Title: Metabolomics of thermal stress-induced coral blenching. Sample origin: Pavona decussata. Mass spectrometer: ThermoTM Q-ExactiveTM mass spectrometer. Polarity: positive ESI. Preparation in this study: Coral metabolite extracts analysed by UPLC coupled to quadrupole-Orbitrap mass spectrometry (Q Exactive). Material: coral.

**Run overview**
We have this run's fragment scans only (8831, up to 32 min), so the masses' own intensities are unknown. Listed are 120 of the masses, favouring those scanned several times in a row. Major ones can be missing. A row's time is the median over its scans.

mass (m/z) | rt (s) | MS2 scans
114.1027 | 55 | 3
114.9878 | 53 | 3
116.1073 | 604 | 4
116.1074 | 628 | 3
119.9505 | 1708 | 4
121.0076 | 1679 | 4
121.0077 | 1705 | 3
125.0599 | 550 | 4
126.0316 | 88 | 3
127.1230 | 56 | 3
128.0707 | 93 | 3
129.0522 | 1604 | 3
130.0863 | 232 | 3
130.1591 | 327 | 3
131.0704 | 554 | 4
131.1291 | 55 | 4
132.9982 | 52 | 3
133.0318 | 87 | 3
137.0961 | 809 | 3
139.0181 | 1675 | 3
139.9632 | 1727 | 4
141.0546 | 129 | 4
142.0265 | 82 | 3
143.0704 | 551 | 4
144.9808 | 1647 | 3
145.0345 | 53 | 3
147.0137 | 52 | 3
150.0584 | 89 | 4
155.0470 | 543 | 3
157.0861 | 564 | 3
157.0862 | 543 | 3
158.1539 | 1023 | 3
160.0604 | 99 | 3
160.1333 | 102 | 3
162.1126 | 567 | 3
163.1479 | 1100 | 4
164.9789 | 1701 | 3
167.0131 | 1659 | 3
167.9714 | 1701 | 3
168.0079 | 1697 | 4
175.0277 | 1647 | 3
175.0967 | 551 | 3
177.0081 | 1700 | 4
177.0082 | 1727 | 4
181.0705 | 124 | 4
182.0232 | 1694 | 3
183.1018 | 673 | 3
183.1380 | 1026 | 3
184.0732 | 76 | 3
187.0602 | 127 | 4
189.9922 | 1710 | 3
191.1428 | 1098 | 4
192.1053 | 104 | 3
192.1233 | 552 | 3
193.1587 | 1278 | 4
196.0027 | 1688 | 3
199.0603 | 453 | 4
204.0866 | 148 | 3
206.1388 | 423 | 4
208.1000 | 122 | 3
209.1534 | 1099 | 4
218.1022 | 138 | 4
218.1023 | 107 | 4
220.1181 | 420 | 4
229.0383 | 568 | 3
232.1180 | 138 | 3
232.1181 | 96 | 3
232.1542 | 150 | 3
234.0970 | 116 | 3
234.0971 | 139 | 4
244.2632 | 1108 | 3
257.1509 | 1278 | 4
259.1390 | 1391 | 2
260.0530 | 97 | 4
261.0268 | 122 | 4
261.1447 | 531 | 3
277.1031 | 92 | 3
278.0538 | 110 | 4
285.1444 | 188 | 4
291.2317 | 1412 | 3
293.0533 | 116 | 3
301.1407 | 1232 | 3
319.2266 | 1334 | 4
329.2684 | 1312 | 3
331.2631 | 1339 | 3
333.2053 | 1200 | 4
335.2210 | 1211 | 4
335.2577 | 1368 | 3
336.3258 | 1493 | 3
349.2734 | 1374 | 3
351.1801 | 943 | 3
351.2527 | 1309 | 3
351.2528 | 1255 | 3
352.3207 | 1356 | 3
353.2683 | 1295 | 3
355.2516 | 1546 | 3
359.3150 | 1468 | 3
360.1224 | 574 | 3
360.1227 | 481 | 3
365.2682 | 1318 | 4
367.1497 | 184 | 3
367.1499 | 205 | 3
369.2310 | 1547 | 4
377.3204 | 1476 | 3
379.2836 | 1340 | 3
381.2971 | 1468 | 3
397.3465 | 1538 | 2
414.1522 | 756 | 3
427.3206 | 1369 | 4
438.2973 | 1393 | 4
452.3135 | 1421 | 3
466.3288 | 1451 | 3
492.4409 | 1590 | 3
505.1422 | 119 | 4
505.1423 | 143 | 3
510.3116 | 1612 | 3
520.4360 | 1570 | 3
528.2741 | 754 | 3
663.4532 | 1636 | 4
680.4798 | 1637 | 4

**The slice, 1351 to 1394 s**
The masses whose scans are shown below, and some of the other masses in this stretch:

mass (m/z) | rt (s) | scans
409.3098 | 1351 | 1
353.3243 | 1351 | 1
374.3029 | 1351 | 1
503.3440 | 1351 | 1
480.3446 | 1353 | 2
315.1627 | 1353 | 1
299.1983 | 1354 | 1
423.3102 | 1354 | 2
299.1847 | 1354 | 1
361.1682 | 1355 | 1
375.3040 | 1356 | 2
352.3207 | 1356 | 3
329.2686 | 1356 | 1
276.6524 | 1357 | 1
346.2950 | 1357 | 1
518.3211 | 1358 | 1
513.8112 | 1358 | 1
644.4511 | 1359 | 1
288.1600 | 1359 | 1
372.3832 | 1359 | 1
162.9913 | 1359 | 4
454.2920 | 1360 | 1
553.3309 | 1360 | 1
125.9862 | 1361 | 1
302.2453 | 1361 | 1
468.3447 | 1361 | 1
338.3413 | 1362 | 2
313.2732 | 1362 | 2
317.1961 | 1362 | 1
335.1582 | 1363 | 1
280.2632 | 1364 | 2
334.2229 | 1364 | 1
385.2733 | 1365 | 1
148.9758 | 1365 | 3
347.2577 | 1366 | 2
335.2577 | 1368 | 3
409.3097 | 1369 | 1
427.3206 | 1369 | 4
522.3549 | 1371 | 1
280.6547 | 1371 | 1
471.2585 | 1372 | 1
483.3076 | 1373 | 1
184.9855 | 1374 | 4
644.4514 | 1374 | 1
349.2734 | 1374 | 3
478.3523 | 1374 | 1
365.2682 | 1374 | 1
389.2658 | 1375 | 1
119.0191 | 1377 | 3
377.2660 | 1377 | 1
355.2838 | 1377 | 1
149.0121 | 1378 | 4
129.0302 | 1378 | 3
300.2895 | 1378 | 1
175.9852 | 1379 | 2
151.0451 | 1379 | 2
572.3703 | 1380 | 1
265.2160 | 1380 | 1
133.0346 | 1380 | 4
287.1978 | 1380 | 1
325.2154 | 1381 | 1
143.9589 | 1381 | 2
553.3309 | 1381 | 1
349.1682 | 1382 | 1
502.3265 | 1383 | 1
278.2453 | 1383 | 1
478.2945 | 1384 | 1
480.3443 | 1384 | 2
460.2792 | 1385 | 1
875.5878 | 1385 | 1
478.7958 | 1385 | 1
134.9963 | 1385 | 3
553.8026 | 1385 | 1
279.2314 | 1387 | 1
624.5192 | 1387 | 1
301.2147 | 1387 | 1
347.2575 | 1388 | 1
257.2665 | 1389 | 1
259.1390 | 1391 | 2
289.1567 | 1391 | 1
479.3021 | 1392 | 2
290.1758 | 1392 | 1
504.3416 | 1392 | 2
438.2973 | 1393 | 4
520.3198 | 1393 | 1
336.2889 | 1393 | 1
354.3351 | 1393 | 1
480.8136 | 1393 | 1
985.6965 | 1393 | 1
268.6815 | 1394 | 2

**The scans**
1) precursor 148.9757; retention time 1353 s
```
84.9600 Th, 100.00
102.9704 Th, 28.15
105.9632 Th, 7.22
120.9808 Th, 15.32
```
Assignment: Losses from the precursor: CO to 120.9808, CH2O2 to 102.9704, CH2O2 + H2O to 84.9600. Formula: undetermined. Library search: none.

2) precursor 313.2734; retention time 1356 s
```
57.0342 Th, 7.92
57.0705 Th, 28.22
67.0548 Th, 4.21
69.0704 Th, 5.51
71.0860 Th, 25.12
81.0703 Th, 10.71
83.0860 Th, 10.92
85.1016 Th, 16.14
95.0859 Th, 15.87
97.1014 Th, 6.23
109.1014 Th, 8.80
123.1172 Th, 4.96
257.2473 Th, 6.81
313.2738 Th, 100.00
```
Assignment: Ion formula C19H37O3+; adduct and structure open. Likely class: Glycerolipids.
Peak assignments: 57.0342 = C3H5O+; 57.0705 = C4H9+; 67.0548 = C5H7+; 69.0704 = C5H9+; 71.0860 = C5H11+; 81.0703 = C6H9+; 83.0860 = C6H11+; 85.1016 = C6H13+; 95.0859 = C7H11+; 97.1014 = C7H13+; 109.1014 = C8H13+; 123.1172 = C9H15+; 257.2473 = C16H33O2+ (loss of C3H4O); 313.2738 = C19H37O3+ (precursor)

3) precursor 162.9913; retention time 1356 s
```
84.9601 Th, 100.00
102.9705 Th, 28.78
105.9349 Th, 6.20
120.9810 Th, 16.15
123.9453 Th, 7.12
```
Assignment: Reads as inorganic or metal-containing ion.

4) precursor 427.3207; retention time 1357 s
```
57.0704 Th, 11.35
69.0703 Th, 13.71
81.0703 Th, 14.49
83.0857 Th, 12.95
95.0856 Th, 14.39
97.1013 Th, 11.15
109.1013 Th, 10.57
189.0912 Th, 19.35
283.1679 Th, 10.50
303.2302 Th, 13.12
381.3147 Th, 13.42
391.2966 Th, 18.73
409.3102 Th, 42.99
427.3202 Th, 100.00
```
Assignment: Ion formula C28H43O3+; adduct and structure open.
Peak assignments: 57.0704 = C4H9+; 69.0703 = C5H9+; 81.0703 = C6H9+; 83.0857 = C6H11+; 95.0856 = C7H11+; 97.1013 = C7H13+; 109.1013 = C8H13+; 189.0912 = C12H13O2+; 381.3147 = C27H41O+ (loss of CH2O2); 409.3102 = C28H41O2+ (loss of H2O); 427.3202 = C28H43O3+ (precursor)

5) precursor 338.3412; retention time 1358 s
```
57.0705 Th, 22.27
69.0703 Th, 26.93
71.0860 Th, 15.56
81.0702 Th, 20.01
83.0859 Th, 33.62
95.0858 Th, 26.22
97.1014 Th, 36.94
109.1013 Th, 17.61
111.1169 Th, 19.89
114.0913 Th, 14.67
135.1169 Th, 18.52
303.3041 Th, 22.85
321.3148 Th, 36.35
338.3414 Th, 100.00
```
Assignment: Likely formula C22H43NO ([M+H]+, ion C22H44NO+). Likely class: Fatty Acyls.
Peak assignments: 57.0705 = C4H9+; 69.0703 = C5H9+; 71.0860 = C5H11+; 81.0702 = C6H9+; 83.0859 = C6H11+; 95.0858 = C7H11+; 97.1014 = C7H13+; 109.1013 = C8H13+; 111.1169 = C8H15+; 114.0913 = C6H12NO+; 135.1169 = C10H15+; 303.3041 = C22H39+ (loss of H2O + NH3); 321.3148 = C22H41O+ (loss of NH3); 338.3414 = C22H44NO+ (precursor)

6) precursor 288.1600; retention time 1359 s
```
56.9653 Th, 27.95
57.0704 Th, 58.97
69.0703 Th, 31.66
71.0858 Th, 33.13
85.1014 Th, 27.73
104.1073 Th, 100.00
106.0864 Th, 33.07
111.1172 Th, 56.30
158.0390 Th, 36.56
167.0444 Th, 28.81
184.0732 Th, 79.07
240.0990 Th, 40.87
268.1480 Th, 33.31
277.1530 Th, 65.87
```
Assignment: Small ions: 111.1172 C8H15+, 106.0864 C4H12NO2+, 104.1073 C5H14NO+, 85.1014 C6H13+, 71.0858 C5H11+, 69.0703 C5H9+, 57.0704 C4H9+. Possible markers: 104.1073 (choline). Formula: undetermined. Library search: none.

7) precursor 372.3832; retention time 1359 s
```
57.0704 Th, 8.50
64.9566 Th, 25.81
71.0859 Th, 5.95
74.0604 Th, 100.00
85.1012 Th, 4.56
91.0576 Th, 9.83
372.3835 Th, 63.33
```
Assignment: Ranked ion formulas (unconfirmed): C23H50NO2+ 0.65. Top candidate: [M+H]+ of C23H49NO2. Assuming C23H50NO2+: assigned ions: 85.1012 C6H13+, 74.0604 C3H8NO+, 71.0859 C5H11+, 57.0704 C4H9+. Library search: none.

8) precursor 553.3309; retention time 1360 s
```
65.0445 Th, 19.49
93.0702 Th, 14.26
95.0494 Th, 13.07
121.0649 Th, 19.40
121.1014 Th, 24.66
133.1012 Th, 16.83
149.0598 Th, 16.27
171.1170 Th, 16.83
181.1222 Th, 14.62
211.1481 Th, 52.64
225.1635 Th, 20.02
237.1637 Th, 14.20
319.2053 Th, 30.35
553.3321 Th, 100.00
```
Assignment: Small ions: 171.1170 C13H15+, 133.1012 C10H13+, 121.1014 C9H13+, 121.0649 C8H9O+, 95.0494 C6H7O+, 93.0702 C7H9+. Formula: undetermined. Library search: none.

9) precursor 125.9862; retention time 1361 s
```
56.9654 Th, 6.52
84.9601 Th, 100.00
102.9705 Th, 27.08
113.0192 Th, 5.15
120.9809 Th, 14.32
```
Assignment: Likely calcium adduct ion: CaC3H4NO2+.

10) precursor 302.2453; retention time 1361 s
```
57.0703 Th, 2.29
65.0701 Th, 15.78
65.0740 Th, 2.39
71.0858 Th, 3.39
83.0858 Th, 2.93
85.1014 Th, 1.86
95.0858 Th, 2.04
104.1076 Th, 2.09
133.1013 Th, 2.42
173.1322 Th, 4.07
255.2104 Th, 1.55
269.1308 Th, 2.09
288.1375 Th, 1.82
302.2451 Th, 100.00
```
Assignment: Ion formula C18H33NNaO+; adduct and structure open. This ion alone may not settle the call.

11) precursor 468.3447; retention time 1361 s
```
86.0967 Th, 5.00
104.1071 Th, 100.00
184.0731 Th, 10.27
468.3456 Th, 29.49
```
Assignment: Likely the lipid LPC O-15:0 (C23H50NO6P, [M+H]+).
Peak assignments: 86.0967 = C5H12N+; 104.1071 = C5H14NO+; 184.0731 = C5H15NO4P+; 468.3456 = C23H51NO6P+ (precursor)

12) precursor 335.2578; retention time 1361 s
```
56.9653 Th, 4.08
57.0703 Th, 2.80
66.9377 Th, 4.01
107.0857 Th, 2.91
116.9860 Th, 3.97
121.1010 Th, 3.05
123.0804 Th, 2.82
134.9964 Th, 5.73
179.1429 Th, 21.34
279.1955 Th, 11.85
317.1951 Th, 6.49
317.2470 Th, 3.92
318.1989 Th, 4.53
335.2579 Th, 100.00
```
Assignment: Ion formula C21H35O3+; adduct and structure open.
Peak assignments: 57.0703 = C4H9+; 107.0857 = C8H11+; 121.1010 = C9H13+; 123.0804 = C8H11O+; 179.1429 = C12H19O+; 279.1955 = C17H27O3+ (loss of C4H8); 317.2470 = C21H33O2+ (loss of H2O); 335.2579 = C21H35O3+ (precursor)

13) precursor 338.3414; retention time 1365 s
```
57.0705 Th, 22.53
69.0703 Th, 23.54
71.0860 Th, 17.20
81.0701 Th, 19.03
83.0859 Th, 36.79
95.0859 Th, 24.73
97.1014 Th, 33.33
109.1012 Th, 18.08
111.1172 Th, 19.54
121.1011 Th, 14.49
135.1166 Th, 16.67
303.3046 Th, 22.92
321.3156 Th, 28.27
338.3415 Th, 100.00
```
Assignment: Ion formula C22H44NO+; adduct and structure open. Likely class: Fatty Acyls.
Peak assignments: 57.0705 = C4H9+; 69.0703 = C5H9+; 71.0860 = C5H11+; 81.0701 = C6H9+; 83.0859 = C6H11+; 95.0859 = C7H11+; 97.1014 = C7H13+; 109.1012 = C8H13+; 111.1172 = C8H15+; 121.1011 = C9H13+; 135.1166 = C10H15+; 303.3046 = C22H39+ (loss of H2O + NH3); 321.3156 = C22H41O+ (loss of NH3); 338.3415 = C22H44NO+ (precursor)

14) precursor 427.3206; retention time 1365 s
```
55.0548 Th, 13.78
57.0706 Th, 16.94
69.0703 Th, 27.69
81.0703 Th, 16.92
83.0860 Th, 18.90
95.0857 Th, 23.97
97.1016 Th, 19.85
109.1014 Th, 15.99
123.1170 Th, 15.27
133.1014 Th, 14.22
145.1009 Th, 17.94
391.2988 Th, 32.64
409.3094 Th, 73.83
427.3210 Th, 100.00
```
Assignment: Ion formula C28H43O3+; adduct and structure open.
Peak assignments: 55.0548 = C4H7+; 57.0706 = C4H9+; 69.0703 = C5H9+; 81.0703 = C6H9+; 83.0860 = C6H11+; 95.0857 = C7H11+; 97.1016 = C7H13+; 109.1014 = C8H13+; 123.1170 = C9H15+; 133.1014 = C10H13+; 145.1009 = C11H13+; 391.2988 = C28H39O+ (loss of 2 H2O); 409.3094 = C28H41O2+ (loss of H2O); 427.3210 = C28H43O3+ (precursor)

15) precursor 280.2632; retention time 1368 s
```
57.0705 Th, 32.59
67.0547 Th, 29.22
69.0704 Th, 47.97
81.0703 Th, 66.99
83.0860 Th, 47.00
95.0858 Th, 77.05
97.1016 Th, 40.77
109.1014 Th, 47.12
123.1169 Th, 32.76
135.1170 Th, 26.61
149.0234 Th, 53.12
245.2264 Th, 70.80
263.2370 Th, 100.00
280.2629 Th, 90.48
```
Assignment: Tentatively the lipid FA 18:2 amide (C18H33NO, [M+H]+).
Peak assignments: 57.0705 = C4H9+; 67.0547 = C5H7+; 69.0704 = C5H9+; 81.0703 = C6H9+; 83.0860 = C6H11+; 95.0858 = C7H11+; 97.1016 = C7H13+; 109.1014 = C8H13+; 123.1169 = C9H15+; 135.1170 = C10H15+; 245.2264 = C18H29+ (loss of H2O + NH3); 263.2370 = C18H31O+ (loss of NH3); 280.2629 = C18H34NO+ (precursor)

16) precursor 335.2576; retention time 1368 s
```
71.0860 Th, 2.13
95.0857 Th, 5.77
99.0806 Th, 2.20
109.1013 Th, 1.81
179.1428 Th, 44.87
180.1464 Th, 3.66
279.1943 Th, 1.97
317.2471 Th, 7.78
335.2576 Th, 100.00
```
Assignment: Ion formula C21H35O3+; adduct and structure open.
Peak assignments: 71.0860 = C5H11+; 95.0857 = C7H11+; 99.0806 = C6H11O+; 109.1013 = C8H13+; 179.1428 = C12H19O+; 317.2471 = C21H33O2+ (loss of H2O); 335.2576 = C21H35O3+ (precursor)

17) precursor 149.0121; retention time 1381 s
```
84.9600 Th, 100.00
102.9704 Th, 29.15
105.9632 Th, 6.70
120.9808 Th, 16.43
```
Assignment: Likely calcium adduct ion: CaC3H9O4+.

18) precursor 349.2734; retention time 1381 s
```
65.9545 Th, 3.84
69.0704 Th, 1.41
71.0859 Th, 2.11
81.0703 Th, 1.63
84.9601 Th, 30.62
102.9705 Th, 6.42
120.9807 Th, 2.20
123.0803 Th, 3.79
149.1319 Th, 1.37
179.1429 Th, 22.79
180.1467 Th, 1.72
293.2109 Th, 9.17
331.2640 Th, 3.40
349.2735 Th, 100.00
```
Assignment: Likely formula C22H36O3 ([M+H]+, ion C22H37O3+).

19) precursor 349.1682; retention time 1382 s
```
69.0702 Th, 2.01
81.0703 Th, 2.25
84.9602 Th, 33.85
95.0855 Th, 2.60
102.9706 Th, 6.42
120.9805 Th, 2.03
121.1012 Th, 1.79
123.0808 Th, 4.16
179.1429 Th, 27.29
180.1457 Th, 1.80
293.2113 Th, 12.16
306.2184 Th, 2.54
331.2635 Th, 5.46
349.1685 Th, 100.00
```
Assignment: Small ions: 123.0808 C8H11O+, 121.1012 C9H13+, 95.0855 C7H11+, 81.0703 C6H9+, 69.0702 C5H9+. Formula: undetermined. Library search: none.

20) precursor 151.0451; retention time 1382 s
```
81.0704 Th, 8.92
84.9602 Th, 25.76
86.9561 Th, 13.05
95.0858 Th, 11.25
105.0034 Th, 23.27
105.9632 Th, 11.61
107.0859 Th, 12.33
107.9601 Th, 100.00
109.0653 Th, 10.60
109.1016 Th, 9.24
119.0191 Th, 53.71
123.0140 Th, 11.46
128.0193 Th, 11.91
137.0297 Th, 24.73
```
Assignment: Losses from the precursor: C2H4 to 123.0140, CH4O to 119.0191, C2H6O to 105.0034. Formula: undetermined. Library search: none.

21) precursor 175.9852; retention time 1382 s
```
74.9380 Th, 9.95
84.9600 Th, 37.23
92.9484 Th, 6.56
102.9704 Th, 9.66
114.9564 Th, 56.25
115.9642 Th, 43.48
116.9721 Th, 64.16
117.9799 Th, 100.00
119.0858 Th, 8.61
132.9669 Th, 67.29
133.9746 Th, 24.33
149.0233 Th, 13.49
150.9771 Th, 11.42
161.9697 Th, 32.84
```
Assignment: Reads as inorganic or metal-containing ion.

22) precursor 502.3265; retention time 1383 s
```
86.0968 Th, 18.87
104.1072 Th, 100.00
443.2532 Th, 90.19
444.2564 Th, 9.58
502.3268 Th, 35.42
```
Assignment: Likely formula C24H50NO6P ([M+Na]+, ion C24H50NNaO6P+). Likely class: Glycerophospholipids.
Peak assignments: 86.0968 = C5H12N+; 104.1072 = C5H14NO+; 443.2532 = C21H41NaO6P+ (loss of C3H9N); 502.3268 = C24H50NNaO6P+ (precursor)

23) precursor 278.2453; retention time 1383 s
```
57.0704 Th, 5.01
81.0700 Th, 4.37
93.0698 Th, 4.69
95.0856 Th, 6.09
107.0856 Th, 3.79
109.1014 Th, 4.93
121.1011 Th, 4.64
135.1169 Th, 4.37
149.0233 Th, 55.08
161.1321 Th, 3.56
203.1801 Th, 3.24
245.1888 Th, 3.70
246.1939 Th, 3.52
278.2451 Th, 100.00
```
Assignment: Tentative composition C16H33NNaO+. This ion alone may not settle the call.

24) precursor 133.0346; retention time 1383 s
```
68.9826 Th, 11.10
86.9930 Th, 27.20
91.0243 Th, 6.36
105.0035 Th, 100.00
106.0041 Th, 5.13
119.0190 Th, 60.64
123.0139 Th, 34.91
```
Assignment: Likely magnesium adduct ion: MgC3H9O4+.

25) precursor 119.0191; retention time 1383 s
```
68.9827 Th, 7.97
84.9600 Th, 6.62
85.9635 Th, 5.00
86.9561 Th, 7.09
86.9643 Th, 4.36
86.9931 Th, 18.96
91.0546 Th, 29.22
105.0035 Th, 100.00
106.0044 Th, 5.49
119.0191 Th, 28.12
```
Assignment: Likely magnesium adduct ion: MgC2H7O4+.

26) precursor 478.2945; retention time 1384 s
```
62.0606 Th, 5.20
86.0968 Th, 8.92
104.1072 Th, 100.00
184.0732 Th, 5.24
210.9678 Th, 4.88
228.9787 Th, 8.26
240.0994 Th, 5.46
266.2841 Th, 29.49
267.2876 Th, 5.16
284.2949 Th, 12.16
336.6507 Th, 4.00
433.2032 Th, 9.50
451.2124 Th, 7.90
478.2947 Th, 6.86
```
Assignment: Small ions: 104.1072 C5H14NO+, 86.0968 C5H12N+, 62.0606 C2H8NO+. Possible markers: 104.1072 (choline). Ranked ion formulas (unconfirmed): C30H40NO4+ 0.49. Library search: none.

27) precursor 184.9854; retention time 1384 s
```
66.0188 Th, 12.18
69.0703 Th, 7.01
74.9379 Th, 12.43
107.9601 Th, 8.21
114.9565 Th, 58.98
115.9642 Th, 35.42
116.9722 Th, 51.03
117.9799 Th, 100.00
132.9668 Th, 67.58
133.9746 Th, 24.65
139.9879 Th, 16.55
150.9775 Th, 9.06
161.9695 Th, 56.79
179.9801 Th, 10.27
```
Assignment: Reads as inorganic or metal-containing ion.

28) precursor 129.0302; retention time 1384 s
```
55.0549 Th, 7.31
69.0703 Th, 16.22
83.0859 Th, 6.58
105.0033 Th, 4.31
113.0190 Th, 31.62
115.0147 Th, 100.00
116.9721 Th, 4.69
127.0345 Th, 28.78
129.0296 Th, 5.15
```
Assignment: Formula: undetermined. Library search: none.

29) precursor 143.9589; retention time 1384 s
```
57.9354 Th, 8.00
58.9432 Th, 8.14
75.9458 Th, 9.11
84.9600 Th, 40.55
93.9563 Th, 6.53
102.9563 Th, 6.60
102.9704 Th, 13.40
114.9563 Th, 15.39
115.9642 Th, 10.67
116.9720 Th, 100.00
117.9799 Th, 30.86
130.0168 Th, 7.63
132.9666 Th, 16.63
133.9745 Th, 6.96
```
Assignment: Reads as inorganic or metal-containing ion.

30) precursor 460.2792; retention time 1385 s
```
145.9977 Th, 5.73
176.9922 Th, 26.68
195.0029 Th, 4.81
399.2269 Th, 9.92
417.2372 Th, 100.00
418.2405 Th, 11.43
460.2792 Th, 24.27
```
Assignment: Tentatively the lipid LPE O-16:1 (C21H44NO6P, [M+Na]+).
Peak assignments: 145.9977 = C2H6NNaO3P+; 176.9922 = C3H7NaO5P+; 195.0029 = C3H9NaO6P+; 399.2269 = C19H37NaO5P+ (loss of C2H7NO); 417.2372 = C19H39NaO6P+ (loss of C2H5N); 460.2792 = C21H44NNaO6P+ (precursor)

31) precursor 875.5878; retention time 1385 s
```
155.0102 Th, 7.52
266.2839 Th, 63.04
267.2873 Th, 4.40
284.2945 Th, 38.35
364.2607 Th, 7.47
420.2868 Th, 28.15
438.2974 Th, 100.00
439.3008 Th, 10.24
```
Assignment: Elutes with scan 30, and the two masses fit one molecule, C21H44NO6P, as [M+Na]+ there and [2M+H]+ here. So this ion is probably C42H89N2O12P2+.
Peak assignments: 155.0102 = C3H8O5P+; 266.2839 = C18H36N+; 284.2945 = C18H38NO+; 364.2607 = C18H39NO4P+; 420.2868 = C21H43NO5P+; 438.2974 = C21H45NO6P+

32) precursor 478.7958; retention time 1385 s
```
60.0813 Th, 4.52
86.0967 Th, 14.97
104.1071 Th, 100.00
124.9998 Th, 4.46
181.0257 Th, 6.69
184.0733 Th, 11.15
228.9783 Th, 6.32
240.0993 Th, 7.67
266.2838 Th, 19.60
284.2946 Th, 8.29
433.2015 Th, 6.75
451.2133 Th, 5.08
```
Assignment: Small ions: 104.1071 C5H14NO+, 86.0967 C5H12N+. Possible markers: 104.1071 (choline). Formula: undetermined. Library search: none.

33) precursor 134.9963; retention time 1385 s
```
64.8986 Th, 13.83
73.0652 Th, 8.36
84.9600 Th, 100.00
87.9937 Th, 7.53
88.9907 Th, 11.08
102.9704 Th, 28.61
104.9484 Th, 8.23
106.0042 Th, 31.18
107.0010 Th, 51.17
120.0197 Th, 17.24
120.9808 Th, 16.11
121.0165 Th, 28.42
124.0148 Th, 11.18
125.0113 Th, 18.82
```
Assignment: Likely calcium adduct ion: CaC2H7O4+.

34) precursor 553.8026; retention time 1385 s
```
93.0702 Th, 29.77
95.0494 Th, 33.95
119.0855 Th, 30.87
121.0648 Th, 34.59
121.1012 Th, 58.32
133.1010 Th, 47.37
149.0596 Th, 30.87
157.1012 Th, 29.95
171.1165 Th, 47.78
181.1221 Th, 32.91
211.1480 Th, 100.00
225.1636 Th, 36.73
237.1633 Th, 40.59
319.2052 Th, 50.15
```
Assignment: Small ions: 171.1165 C13H15+, 157.1012 C12H13+, 133.1010 C10H13+, 121.1012 C9H13+, 121.0648 C8H9O+, 119.0855 C9H11+, 95.0494 C6H7O+, 93.0702 C7H9+. Formula: undetermined. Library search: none.

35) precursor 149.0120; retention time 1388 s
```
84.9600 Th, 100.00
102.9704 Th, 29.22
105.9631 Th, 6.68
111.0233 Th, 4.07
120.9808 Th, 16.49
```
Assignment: Likely calcium adduct ion: CaC3H9O4+.

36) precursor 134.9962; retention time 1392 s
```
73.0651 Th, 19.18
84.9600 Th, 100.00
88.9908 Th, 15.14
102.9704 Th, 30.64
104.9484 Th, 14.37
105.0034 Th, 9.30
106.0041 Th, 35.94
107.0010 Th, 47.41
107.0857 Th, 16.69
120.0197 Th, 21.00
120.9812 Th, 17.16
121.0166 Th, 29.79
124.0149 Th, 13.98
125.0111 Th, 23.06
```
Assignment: Reads as metal adduct ion.

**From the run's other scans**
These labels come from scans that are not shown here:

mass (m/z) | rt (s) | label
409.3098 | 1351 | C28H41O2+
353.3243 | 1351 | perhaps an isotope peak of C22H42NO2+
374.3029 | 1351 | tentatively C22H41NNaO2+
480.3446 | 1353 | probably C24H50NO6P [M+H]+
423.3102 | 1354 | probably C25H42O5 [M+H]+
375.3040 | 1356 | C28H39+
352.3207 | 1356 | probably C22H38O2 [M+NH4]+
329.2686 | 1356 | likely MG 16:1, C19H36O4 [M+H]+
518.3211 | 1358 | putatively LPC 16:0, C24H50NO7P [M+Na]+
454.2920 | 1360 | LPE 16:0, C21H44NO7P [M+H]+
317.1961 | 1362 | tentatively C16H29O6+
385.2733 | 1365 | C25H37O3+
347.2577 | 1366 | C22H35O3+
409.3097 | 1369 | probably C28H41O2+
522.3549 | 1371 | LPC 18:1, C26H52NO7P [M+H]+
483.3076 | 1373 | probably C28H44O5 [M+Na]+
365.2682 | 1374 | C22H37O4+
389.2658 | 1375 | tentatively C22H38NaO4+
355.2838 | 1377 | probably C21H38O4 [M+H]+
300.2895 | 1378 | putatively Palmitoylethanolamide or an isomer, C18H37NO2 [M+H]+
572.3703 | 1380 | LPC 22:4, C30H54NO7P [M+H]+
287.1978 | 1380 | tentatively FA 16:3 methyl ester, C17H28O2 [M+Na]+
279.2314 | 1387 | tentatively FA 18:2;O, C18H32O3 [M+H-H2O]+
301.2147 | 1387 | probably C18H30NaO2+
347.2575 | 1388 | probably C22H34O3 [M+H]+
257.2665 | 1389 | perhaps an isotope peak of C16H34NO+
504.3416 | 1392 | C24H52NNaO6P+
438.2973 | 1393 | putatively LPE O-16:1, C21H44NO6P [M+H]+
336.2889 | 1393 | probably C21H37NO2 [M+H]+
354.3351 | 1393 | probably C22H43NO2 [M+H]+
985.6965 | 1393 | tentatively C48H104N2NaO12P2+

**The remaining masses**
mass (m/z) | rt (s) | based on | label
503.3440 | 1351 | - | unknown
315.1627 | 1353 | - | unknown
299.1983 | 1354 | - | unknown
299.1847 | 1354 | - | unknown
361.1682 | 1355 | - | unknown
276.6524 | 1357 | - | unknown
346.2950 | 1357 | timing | probably [M+NH4]+ of the molecule that gives 329.2686 (likely MG 16:1)
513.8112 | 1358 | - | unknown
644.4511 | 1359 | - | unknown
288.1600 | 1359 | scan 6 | unknown
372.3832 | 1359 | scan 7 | unknown
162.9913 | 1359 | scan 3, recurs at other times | probably an inorganic or metal-containing ion (perhaps background, or a peak's tail)
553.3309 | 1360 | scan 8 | unknown
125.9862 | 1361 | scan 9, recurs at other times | probably a calcium adduct ion (perhaps background, or a peak's tail)
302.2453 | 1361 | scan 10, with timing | probably [M+Na]+ of the molecule that gives 280.2632 (tentatively FA 18:2 amide)
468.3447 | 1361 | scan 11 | likely LPC O-15:0, C23H50NO6P [M+H]+
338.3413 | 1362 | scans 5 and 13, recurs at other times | probably C22H43NO [M+H]+ (perhaps background, or a peak's tail)
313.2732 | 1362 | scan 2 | C19H37O3+
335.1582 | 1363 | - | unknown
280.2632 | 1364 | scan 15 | tentatively FA 18:2 amide, C18H33NO [M+H]+
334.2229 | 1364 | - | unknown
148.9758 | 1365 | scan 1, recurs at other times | unknown (perhaps background, or a peak's tail)
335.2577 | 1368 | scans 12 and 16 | C21H35O3+
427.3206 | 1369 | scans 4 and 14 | C28H43O3+
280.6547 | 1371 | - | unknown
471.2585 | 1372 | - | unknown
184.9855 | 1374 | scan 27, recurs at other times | probably an inorganic or metal-containing ion (perhaps background, or a peak's tail)
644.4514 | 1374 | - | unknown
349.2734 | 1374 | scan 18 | probably C22H36O3 [M+H]+
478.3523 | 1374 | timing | probably [M+NH4]+ of the molecule that gives 483.3076 (C28H44O5)
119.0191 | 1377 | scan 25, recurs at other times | probably a magnesium adduct ion (perhaps background, or a peak's tail)
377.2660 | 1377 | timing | probably [M+Na]+ of the molecule that gives 355.2838 (C21H38O4)
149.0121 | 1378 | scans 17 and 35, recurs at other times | probably a calcium adduct ion (perhaps background, or a peak's tail)
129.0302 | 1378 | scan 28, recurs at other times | unknown (perhaps background, or a peak's tail)
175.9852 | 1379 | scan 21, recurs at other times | probably an inorganic or metal-containing ion (perhaps background, or a peak's tail)
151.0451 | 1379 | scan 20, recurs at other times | unknown (perhaps background, or a peak's tail)
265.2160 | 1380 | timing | probably [M+H]+ of the molecule that gives 287.1978 (tentatively FA 16:3 methyl ester)
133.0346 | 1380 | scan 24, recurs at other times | probably a magnesium adduct ion (perhaps background, or a peak's tail)
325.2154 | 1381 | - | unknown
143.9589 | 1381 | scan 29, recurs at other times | probably an inorganic or metal-containing ion (perhaps background, or a peak's tail)
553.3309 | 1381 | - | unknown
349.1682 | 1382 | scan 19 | unknown
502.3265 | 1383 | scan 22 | probably C24H50NO6P [M+Na]+
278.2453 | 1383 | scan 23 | tentatively C16H33NNaO+
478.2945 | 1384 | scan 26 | unknown
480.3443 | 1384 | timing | probably [M+H]+ of the molecule that gives 502.3265 (C24H50NO6P)
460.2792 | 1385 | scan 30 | tentatively LPE O-16:1, C21H44NO6P [M+Na]+
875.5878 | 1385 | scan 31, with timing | probably [2M+H]+ of the molecule that gives 460.2792 (tentatively LPE O-16:1)
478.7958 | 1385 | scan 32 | unknown
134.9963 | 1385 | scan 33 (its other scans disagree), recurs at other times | probably a calcium adduct ion (perhaps background, or a peak's tail)
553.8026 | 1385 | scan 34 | unknown
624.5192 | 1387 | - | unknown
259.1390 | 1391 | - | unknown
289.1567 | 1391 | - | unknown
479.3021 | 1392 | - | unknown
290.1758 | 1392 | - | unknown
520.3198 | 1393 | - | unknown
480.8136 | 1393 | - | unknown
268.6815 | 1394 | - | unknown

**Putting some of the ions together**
- At 1356 s, 2 masses probably come from one molecule, likely MG 16:1 (C19H36O4): 329.2686 [M+H]+ and 346.2950 [M+NH4]+.
- At 1364 s, 2 masses probably come from one molecule, tentatively FA 18:2 amide (C18H33NO): 280.2632 [M+H]+ and 302.2453 [M+Na]+.
- At 1373 s, 2 masses probably come from one molecule, C28H44O5: 483.3076 [M+Na]+ and 478.3523 [M+NH4]+.
- At 1377 s, 2 masses probably come from one molecule, C21H38O4: 355.2838 [M+H]+ and 377.2660 [M+Na]+.
- At 1380 s, 2 masses probably come from one molecule, tentatively FA 16:3 methyl ester (C17H28O2): 287.1978 [M+Na]+ and 265.2160 [M+H]+.
- At 1383 s, 2 masses probably come from one molecule, C24H50NO6P: 502.3265 [M+Na]+ and 480.3443 [M+H]+.
- At 1385 s, 2 masses probably come from one molecule, tentatively LPE O-16:1 (C21H44NO6P): 460.2792 [M+Na]+ and 875.5878 [2M+H]+.